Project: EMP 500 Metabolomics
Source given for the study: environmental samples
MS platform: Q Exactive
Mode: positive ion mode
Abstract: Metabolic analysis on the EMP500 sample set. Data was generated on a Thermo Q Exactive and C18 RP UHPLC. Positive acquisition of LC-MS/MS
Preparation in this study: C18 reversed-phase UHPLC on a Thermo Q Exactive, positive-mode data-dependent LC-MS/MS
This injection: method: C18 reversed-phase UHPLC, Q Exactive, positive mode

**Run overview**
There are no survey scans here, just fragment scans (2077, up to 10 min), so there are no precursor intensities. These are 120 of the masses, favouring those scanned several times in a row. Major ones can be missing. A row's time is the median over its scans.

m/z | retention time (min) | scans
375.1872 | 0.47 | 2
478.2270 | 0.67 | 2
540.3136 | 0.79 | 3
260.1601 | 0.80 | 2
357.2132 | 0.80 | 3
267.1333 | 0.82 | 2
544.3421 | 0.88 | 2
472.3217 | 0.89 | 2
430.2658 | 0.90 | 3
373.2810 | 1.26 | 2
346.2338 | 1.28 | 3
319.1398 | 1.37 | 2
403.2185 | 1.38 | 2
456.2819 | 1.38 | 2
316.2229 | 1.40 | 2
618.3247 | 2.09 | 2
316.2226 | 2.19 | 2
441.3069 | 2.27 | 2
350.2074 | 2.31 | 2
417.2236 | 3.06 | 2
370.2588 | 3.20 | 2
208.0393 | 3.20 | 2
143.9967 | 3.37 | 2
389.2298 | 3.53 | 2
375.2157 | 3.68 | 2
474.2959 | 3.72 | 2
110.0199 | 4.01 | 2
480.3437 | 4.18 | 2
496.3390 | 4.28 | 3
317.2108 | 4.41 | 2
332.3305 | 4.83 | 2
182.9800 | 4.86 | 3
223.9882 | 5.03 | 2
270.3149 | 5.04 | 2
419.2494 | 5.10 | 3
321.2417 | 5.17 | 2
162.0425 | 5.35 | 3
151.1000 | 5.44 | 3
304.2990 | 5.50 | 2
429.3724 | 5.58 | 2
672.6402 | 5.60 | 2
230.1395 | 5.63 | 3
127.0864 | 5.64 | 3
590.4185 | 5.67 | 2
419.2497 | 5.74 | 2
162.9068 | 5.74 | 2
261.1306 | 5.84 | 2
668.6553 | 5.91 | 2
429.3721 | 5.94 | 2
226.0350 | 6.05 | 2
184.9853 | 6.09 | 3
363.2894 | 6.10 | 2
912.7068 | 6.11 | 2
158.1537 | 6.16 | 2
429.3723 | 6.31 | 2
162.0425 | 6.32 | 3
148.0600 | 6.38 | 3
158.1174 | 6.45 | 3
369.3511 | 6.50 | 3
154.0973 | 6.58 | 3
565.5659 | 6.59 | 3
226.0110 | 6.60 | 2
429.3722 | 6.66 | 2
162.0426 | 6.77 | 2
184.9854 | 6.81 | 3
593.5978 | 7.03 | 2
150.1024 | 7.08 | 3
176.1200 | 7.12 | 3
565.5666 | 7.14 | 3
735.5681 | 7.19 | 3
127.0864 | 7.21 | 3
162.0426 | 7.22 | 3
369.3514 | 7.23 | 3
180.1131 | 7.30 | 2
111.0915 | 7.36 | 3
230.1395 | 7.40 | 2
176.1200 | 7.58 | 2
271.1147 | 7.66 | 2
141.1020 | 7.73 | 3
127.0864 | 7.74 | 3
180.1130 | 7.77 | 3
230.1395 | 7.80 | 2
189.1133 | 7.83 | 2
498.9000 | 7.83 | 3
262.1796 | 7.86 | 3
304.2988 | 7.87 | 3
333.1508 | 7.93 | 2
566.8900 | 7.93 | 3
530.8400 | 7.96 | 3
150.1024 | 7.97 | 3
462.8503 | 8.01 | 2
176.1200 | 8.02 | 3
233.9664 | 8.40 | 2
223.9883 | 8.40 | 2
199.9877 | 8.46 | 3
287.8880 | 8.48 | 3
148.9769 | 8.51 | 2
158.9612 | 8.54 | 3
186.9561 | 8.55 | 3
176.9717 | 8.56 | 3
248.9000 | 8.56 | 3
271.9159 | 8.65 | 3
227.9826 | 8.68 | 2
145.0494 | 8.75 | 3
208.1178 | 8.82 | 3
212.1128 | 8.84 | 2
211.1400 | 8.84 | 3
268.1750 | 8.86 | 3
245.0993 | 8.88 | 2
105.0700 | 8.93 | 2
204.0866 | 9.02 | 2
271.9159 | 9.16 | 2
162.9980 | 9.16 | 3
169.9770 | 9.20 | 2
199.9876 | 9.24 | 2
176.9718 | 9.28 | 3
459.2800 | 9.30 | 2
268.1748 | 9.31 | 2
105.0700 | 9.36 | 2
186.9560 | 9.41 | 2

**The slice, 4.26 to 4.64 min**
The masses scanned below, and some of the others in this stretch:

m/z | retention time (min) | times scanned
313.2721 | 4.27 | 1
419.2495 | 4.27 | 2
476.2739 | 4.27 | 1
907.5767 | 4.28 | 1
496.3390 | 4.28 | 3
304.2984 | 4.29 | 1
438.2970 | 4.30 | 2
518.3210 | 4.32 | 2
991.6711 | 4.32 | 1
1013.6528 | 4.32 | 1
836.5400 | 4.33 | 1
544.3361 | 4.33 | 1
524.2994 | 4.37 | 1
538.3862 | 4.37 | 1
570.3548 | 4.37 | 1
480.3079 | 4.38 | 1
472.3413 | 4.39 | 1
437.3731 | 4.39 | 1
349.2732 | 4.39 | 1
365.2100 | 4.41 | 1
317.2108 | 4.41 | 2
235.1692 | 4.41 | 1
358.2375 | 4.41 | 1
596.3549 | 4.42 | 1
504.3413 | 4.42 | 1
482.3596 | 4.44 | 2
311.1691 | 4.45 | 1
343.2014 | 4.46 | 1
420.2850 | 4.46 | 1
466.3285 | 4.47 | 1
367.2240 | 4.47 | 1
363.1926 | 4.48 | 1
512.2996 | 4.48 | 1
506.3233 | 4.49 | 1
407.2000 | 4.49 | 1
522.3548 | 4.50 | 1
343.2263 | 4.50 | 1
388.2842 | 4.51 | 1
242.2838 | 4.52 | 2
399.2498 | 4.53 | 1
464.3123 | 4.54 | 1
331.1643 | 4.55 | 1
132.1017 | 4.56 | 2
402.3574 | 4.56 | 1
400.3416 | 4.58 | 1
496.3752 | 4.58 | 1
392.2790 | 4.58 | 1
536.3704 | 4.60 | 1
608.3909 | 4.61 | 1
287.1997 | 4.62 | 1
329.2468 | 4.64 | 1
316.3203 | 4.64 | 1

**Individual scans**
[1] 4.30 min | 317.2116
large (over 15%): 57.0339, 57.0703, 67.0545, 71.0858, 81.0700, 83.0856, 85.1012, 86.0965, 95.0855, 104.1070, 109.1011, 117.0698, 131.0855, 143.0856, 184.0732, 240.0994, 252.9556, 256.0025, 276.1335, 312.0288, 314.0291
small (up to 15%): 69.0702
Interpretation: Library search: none. Formula: undetermined. Low-mass fragments fit 143.0856 C11H11+, 131.0855 C10H11+, 117.0698 C9H9+, 109.1011 C8H13+, 104.1070 C5H14NO+, 95.0855 C7H11+, 86.0965 C5H12N+, 85.1012 C6H13+, 83.0856 C6H11+, 81.0700 C6H9+, 71.0858 C5H11+, 69.0702 C5H9+, 67.0545 C5H7+, 57.0703 C4H9+, 57.0339 C3H5O+.

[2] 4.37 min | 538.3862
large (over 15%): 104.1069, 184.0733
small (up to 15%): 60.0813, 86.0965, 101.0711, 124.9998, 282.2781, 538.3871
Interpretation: Tentatively the lipid LPC 19:0 (C27H56NO7P, [M+H]+).
Peak formulas, by exact mass: 86.0965 C5H12N+; 104.1069 C5H14NO+; 124.9998 C2H6O4P+; 184.0733 C5H15NO4P+; 282.2781 C18H36NO+; 538.3871 C27H57NO7P+ (precursor)

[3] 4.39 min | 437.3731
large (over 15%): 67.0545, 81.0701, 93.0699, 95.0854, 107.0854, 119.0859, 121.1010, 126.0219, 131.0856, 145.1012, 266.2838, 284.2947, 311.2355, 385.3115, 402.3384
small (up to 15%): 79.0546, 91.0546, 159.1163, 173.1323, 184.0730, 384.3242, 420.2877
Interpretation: Best ion formula, uncertain: C26H49N2O3+.
Peak formulas, by exact mass: 67.0545 C5H7+; 79.0546 C6H7+; 81.0701 C6H9+; 91.0546 C7H7+; 93.0699 C7H9+; 95.0854 C7H11+; 107.0854 C8H11+; 119.0859 C9H11+; 121.1010 C9H13+; 131.0856 C10H11+; 145.1012 C11H13+; 159.1163 C12H15+; 173.1323 C13H17+; 266.2838 C18H36N+; 284.2947 C18H38NO+

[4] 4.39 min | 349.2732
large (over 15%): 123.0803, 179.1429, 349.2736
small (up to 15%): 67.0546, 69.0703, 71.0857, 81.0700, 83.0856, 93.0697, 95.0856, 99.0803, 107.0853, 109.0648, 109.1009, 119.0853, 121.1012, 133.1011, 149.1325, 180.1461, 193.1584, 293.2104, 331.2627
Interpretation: Ion C22H37O3+, likely [M+H]+ of C22H36O3; structure open.
Peak formulas, by exact mass: 69.0703 C5H9+; 71.0857 C5H11+; 81.0700 C6H9+; 83.0856 C6H11+; 93.0697 C7H9+; 95.0856 C7H11+; 107.0853 C8H11+; 109.0648 C7H9O+; 109.1009 C8H13+; 119.0853 C9H11+; 121.1012 C9H13+; 123.0803 C8H11O+; 179.1429 C12H19O+; 293.2104 C18H29O3+ loss of C4H8; 331.2627 C22H35O2+ loss of H2O; 349.2736 C22H37O3+ (precursor)
Ranked candidates for C22H36O3 [M+H]+: 12,15-Epoxy-13,14-dimethyleicosa-10,12,14-trienoic acid, CCCCCc1oc(C=CCCCCCCCCC(=O)O)c(C)c1C: 0.38; something else: 0.62

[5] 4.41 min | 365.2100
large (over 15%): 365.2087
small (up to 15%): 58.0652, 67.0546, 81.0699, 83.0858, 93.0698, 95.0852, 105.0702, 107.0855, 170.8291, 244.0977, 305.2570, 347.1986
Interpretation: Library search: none. Formula: undetermined. Low-mass fragments fit 107.0855 C8H11+, 105.0702 C8H9+, 95.0852 C7H11+, 93.0698 C7H9+, 83.0858 C6H11+, 81.0699 C6H9+, 67.0546 C5H7+, 58.0652 C3H8N+.

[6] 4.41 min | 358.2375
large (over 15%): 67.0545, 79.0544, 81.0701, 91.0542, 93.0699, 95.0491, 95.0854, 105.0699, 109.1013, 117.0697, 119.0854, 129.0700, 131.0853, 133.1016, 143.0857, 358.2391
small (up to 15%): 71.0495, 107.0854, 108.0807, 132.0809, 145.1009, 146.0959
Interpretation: Composition C22H32NO3+; not identified further.
Peak formulas, by exact mass: 67.0545 C5H7+; 71.0495 C4H7O+; 79.0544 C6H7+; 81.0701 C6H9+; 91.0542 C7H7+; 93.0699 C7H9+; 95.0491 C6H7O+; 95.0854 C7H11+; 105.0699 C8H9+; 107.0854 C8H11+; 108.0807 C7H10N+; 109.1013 C8H13+; 117.0697 C9H9+; 119.0854 C9H11+; 129.0700 C10H9+; 131.0853 C10H11+; 132.0809 C9H10N+; 133.1016 C10H13+; 143.0857 C11H11+; 145.1009 C11H13+; 146.0959 C10H12N+; 358.2391 C22H32NO3+ (precursor)

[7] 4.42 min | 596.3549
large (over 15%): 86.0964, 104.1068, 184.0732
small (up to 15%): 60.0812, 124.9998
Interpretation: Likely the lipid PC 20:1;O2 (C28H54NO10P, [M+H]+).
Peak formulas, by exact mass: 86.0964 C5H12N+; 104.1068 C5H14NO+; 124.9998 C2H6O4P+; 184.0732 C5H15NO4P+

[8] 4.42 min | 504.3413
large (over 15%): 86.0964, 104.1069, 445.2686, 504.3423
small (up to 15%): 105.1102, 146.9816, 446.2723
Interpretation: Tentatively the lipid LPC O-16:0 (C24H52NO6P, [M+Na]+).
Peak formulas, by exact mass: 86.0964 C5H12N+; 104.1069 C5H14NO+; 146.9816 C2H5NaO4P+; 445.2686 C21H43NaO6P+ loss of C3H9N; 504.3423 C24H52NNaO6P+ (precursor)

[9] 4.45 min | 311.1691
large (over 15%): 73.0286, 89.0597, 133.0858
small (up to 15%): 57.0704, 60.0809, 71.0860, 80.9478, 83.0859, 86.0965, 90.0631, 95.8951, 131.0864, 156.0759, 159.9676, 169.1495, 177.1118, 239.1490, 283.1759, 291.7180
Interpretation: Ion C13H27O8+, likely [M+H]+ of C13H26O8; structure open. Likely class: Carboxylic acids and derivatives.
Peak formulas, by exact mass: 73.0286 C3H5O2+; 89.0597 C4H9O2+; 133.0858 C6H13O3+; 177.1118 C8H17O4+; 239.1490 C10H23O6+ loss of C3H4O2; 283.1759 C12H27O7+ loss of CO
Ranked candidates for C13H26O8 [M+H]+: O=COCCOCCOCCOCCOCCOCCO: 0.58; O=C(O)CCOCCOCCOCCOCCOCCO: 0.03; something else: 0.39

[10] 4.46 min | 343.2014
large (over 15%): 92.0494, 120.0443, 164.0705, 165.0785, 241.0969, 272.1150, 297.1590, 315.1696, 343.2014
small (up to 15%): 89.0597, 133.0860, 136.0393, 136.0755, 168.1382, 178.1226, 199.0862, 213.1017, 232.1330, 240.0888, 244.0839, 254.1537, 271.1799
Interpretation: Ion C20H27N2O3+, likely [M+H]+ of C20H26N2O3; structure open.
Peak formulas, by exact mass: 92.0494 C6H6N+; 120.0443 C7H6NO+; 136.0393 C7H6NO2+; 136.0755 C8H10NO+; 164.0705 C9H10NO2+; 165.0785 C9H11NO2+•; 168.1382 C10H18NO+; 178.1226 C11H16NO+; 199.0862 C12H11N2O+; 213.1017 C13H13N2O+; 232.1330 C14H18NO2+; 240.0888 C14H12N2O2+•; 241.0969 C14H13N2O2+; 254.1537 C17H20NO+ loss of C3H7NO2; 271.1799 C17H23N2O+ loss of C3H4O2; 272.1150 C15H16N2O3+•; 297.1590 C18H21N2O2+ loss of C2H6O; 315.1696 C18H23N2O3+ loss of C2H4; 343.2014 C20H27N2O3+ (precursor)

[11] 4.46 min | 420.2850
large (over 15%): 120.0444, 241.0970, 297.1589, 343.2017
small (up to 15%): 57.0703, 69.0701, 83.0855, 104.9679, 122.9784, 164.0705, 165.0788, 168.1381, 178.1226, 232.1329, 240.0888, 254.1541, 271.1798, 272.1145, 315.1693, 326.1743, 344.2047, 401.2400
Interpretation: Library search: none. Formula: undetermined. Low-mass fragments fit 168.1381 C10H18NO+, 69.0701 C5H9+.

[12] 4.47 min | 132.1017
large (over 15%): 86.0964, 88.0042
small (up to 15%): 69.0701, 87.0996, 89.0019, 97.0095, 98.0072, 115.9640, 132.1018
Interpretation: Ion C6H14NO2+, likely [M+H]+ of C6H13NO2; structure open. Likely class: Carboxylic acids and derivatives.
Peak formulas, by exact mass: 69.0701 C5H9+ loss of CH5NO2; 86.0964 C5H12N+ loss of CH2O2; 132.1018 C6H14NO2+ (precursor)
Ranked candidates for C6H13NO2 [M+H]+: Leucine, CC(C)CC(N)C(=O)O: 0.13; Isoleucine, CCC(C)C(N)C(=O)O: 0.06; Norleucine, CCCCC(N)C(=O)O: 0.04; something else: 0.77

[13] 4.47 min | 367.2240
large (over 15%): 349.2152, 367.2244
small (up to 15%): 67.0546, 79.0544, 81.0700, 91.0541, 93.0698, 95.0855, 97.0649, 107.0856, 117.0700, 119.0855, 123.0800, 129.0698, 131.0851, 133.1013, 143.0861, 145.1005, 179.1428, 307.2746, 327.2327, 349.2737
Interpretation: Best ion formula, uncertain: C22H32NaO3+.
Peak formulas, by exact mass: 67.0546 C5H7+; 79.0544 C6H7+; 81.0700 C6H9+; 91.0541 C7H7+; 93.0698 C7H9+; 95.0855 C7H11+; 97.0649 C6H9O+; 107.0856 C8H11+; 117.0700 C9H9+; 119.0855 C9H11+; 123.0800 C8H11O+; 129.0698 C10H9+; 131.0851 C10H11+; 133.1013 C10H13+; 143.0861 C11H11+; 145.1005 C11H13+; 179.1428 C12H19O+; 327.2327 C22H31O2+ loss of HNaO; 349.2152 C22H30NaO2+ loss of H2O; 367.2244 C22H32NaO3+ (precursor)

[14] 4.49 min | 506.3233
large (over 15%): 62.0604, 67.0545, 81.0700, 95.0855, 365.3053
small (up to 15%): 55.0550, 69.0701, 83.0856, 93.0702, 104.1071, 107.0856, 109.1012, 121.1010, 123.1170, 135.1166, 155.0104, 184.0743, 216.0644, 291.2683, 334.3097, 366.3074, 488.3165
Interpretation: LPE 20:2, C25H48NO7P, [M+H]+; lysophosphatidylethanolamine by its class-specific fragments. The chain is known only by its carbons and double bonds.
Peak formulas, by exact mass: 55.0550 C4H7+; 62.0604 C2H8NO+; 67.0545 C5H7+; 69.0701 C5H9+; 81.0700 C6H9+; 83.0856 C6H11+; 93.0702 C7H9+; 95.0855 C7H11+; 107.0856 C8H11+; 109.1012 C8H13+; 121.1010 C9H13+; 123.1170 C9H15+; 135.1166 C10H15+; 155.0104 C3H8O5P+; 291.2683 C20H35O+; 334.3097 C22H40NO+; 365.3053 C23H41O3+

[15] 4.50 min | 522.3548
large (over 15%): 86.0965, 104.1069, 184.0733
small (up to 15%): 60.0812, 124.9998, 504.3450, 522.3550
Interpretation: Level 3: LPC 18:1 | C26H52NO7P | [M+H]+. Double-bond position and branching are not determined.
Peak formulas, by exact mass: 60.0812 C3H10N+; 86.0965 C5H12N+; 104.1069 C5H14NO+; 124.9998 C2H6O4P+; 184.0733 C5H15NO4P+; 504.3450 C26H51NO6P+ loss of H2O; 522.3550 C26H53NO7P+ (precursor)

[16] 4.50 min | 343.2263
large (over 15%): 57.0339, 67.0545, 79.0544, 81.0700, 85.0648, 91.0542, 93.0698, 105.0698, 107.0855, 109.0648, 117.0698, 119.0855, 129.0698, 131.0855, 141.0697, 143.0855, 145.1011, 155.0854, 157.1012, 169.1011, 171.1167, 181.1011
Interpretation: Composition C22H31O3+; not identified further.
Peak formulas, by exact mass: 57.0339 C3H5O+; 67.0545 C5H7+; 79.0544 C6H7+; 81.0700 C6H9+; 85.0648 C5H9O+; 91.0542 C7H7+; 93.0698 C7H9+; 105.0698 C8H9+; 107.0855 C8H11+; 109.0648 C7H9O+; 117.0698 C9H9+; 119.0855 C9H11+; 129.0698 C10H9+; 131.0855 C10H11+; 141.0697 C11H9+; 143.0855 C11H11+; 145.1011 C11H13+; 155.0854 C12H11+; 157.1012 C12H13+; 169.1011 C13H13+; 171.1167 C13H15+; 181.1011 C14H13+

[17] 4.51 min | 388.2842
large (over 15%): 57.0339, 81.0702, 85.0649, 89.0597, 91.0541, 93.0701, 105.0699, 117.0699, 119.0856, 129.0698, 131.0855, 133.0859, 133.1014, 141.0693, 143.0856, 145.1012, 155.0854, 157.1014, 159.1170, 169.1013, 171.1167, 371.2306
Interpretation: Composition C24H38NO3+; not identified further.
Peak formulas, by exact mass: 57.0339 C3H5O+; 81.0702 C6H9+; 85.0649 C5H9O+; 91.0541 C7H7+; 93.0701 C7H9+; 105.0699 C8H9+; 117.0699 C9H9+; 119.0856 C9H11+; 129.0698 C10H9+; 131.0855 C10H11+; 133.1014 C10H13+; 141.0693 C11H9+; 143.0856 C11H11+; 145.1012 C11H13+; 155.0854 C12H11+; 157.1014 C12H13+; 159.1170 C12H15+; 169.1013 C13H13+; 171.1167 C13H15+

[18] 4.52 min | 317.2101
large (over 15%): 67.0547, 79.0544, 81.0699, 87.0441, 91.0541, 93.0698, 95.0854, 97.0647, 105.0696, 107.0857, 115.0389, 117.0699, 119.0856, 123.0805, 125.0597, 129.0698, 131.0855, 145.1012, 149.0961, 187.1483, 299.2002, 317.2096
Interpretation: Composition C20H29O3+; not identified further.
Peak formulas, by exact mass: 67.0547 C5H7+; 79.0544 C6H7+; 81.0699 C6H9+; 87.0441 C4H7O2+; 91.0541 C7H7+; 93.0698 C7H9+; 95.0854 C7H11+; 97.0647 C6H9O+; 105.0696 C8H9+; 107.0857 C8H11+; 115.0389 C5H7O3+; 117.0699 C9H9+; 119.0856 C9H11+; 123.0805 C8H11O+; 125.0597 C7H9O2+; 129.0698 C10H9+; 131.0855 C10H11+; 145.1012 C11H13+; 149.0961 C10H13O+; 187.1483 C14H19+; 299.2002 C20H27O2+ loss of H2O; 317.2096 C20H29O3+ (precursor)

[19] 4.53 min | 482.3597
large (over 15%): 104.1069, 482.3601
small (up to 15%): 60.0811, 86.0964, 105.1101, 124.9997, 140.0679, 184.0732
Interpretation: Elutes with scan 8, and together they fit one molecule, C24H52NO6P, as [M+Na]+ there and [M+H]+ here. C24H52NO6P, seen as [M+H]+: LPC O-16:0. Branching and the place of the chain on the backbone are not determined. Compound class: ether lysophosphatidylcholine.
Peak formulas, by exact mass: 60.0811 C3H10N+; 86.0964 C5H12N+; 104.1069 C5H14NO+; 124.9997 C2H6O4P+; 184.0732 C5H15NO4P+; 482.3601 C24H53NO6P+ (precursor)

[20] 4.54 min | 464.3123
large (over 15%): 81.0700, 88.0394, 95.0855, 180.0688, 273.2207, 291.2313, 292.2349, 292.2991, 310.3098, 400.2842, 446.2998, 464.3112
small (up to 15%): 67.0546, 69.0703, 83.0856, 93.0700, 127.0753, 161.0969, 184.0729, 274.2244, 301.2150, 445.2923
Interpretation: Tentatively the lipid LPE O-18:2 (C23H46NO6P, [M+H]+).
Peak formulas, by exact mass: 67.0546 C5H7+; 69.0703 C5H9+; 81.0700 C6H9+; 83.0856 C6H11+; 88.0394 C3H6NO2+; 93.0700 C7H9+; 95.0855 C7H11+; 127.0753 C7H11O2+; 161.0969 C11H13O+; 184.0729 C5H15NO4P+; 292.2991 C20H38N+; 301.2150 C20H29O2+; 310.3098 C20H40NO+; 464.3112 C23H47NO6P+ (precursor)

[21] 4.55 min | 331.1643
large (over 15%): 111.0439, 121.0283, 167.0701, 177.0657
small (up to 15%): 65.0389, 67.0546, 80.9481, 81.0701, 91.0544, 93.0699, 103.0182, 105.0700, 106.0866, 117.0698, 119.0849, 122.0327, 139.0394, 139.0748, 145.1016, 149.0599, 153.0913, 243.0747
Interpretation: Best ion formula, uncertain: C18H23N2O4+.
Peak formulas, by exact mass: 111.0439 C6H7O2+; 121.0283 C7H5O2+; 149.0599 C9H9O2+; 167.0701 C9H11O3+; 177.0657 C9H9N2O2+

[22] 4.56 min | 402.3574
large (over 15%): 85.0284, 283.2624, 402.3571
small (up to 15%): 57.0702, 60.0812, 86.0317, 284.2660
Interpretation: Composition C23H48NO4+; not identified further.
Peak formulas, by exact mass: 85.0284 C4H5O2+; 283.2624 C18H35O2+; 402.3571 C23H48NO4+ (precursor)

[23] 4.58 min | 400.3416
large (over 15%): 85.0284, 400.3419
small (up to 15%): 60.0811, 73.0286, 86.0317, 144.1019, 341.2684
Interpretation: Composition C23H46NO4+; not identified further. Likely class: Fatty Acyls.
Peak formulas, by exact mass: 60.0811 C3H10N+; 85.0284 C4H5O2+; 341.2684 C20H37O4+ loss of C3H9N; 400.3419 C23H46NO4+ (precursor)

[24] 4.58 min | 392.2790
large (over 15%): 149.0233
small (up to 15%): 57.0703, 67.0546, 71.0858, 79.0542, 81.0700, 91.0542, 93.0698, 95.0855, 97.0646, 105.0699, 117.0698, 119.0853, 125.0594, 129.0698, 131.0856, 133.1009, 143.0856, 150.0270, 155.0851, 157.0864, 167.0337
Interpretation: Composition C23H38NO4+; not identified further.
Peak formulas, by exact mass: 57.0703 C4H9+; 67.0546 C5H7+; 71.0858 C5H11+; 79.0542 C6H7+; 81.0700 C6H9+; 91.0542 C7H7+; 95.0855 C7H11+; 97.0646 C6H9O+; 105.0699 C8H9+; 117.0698 C9H9+; 119.0853 C9H11+; 125.0594 C7H9O2+; 129.0698 C10H9+; 131.0856 C10H11+; 133.1009 C10H13+; 149.0233 C8H5O3+; 155.0851 C12H11+; 157.0864 C8H13O3+; 167.0337 C8H7O4+

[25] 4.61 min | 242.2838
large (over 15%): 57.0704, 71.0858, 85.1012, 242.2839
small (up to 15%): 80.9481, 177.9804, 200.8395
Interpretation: Composition C16H36N+; not identified further. Likely class: Organonitrogen compounds.
Peak formulas, by exact mass: 57.0704 C4H9+; 71.0858 C5H11+; 85.1012 C6H13+; 242.2839 C16H36N+ (precursor)

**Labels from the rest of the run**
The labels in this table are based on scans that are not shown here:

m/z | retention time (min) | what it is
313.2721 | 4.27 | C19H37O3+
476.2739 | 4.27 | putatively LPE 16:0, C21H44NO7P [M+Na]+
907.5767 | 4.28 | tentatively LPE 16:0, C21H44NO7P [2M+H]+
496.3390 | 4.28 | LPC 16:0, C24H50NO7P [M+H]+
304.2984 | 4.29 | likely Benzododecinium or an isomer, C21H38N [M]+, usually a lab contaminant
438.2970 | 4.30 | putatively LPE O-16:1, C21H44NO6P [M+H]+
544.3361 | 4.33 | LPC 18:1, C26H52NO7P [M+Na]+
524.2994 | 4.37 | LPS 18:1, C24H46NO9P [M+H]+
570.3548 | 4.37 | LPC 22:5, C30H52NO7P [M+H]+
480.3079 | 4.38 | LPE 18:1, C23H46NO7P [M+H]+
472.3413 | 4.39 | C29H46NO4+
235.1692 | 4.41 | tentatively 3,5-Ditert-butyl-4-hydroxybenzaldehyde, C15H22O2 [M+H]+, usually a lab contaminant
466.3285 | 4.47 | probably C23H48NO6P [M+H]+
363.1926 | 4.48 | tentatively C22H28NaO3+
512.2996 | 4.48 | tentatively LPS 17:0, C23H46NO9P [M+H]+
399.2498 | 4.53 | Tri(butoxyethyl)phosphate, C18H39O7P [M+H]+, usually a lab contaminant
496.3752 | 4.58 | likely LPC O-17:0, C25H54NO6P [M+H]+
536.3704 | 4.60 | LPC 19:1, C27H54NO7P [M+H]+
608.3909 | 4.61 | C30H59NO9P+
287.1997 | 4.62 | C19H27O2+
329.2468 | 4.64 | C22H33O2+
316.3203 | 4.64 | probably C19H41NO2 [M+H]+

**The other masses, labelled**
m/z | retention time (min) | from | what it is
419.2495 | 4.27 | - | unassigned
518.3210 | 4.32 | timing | probably [M+Na]+ of the molecule that gives 496.3390 (LPC 16:0)
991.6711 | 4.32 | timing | probably [2M+H]+ of the molecule that gives 496.3390 (LPC 16:0)
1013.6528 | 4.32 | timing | probably [2M+Na]+ of the molecule that gives 496.3390 (LPC 16:0)
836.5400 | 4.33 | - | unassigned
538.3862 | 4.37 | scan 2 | tentatively LPC 19:0, C27H56NO7P [M+H]+
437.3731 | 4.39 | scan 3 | tentatively C26H49N2O3+
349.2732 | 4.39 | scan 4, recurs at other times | probably C22H36O3 [M+H]+ (perhaps background, or a peak's tail)
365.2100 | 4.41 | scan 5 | unassigned
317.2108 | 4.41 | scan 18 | C20H29O3+
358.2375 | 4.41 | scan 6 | C22H32NO3+
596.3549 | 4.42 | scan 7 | likely PC 20:1;O2, C28H54NO10P [M+H]+
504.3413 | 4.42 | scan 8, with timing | probably [M+Na]+ of the molecule that gives 482.3596 (putatively LPC O-16:0)
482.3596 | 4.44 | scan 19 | putatively LPC O-16:0, C24H52NO6P [M+H]+
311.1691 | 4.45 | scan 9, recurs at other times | probably C13H26O8 [M+H]+ (perhaps background, or a peak's tail)
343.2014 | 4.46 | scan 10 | probably C20H26N2O3 [M+H]+
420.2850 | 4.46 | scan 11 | unassigned
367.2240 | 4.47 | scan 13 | tentatively C22H32NaO3+
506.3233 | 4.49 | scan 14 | LPE 20:2, C25H48NO7P [M+H]+
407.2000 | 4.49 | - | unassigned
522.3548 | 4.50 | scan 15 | LPC 18:1, C26H52NO7P [M+H]+
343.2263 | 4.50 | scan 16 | C22H31O3+
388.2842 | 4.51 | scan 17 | C24H38NO3+
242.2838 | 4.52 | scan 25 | C16H36N+
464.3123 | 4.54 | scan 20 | tentatively LPE O-18:2, C23H46NO6P [M+H]+
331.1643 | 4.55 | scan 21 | tentatively C18H23N2O4+
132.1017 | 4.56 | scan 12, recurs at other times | probably C6H13NO2 [M+H]+ (perhaps background, or a peak's tail)
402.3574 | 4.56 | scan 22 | C23H48NO4+
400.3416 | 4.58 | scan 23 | C23H46NO4+
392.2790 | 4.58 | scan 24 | C23H38NO4+

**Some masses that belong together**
- At 4.28 min, 4 masses probably come from one molecule, LPC 16:0 (C24H50NO7P): 496.3390 [M+H]+, 518.3210 [M+Na]+, 991.6711 [2M+H]+ and 1013.6528 [2M+Na]+.
- At 4.44 min, 2 masses probably come from one molecule, putatively LPC O-16:0 (C24H52NO6P): 482.3596 [M+H]+ and 504.3413 [M+Na]+.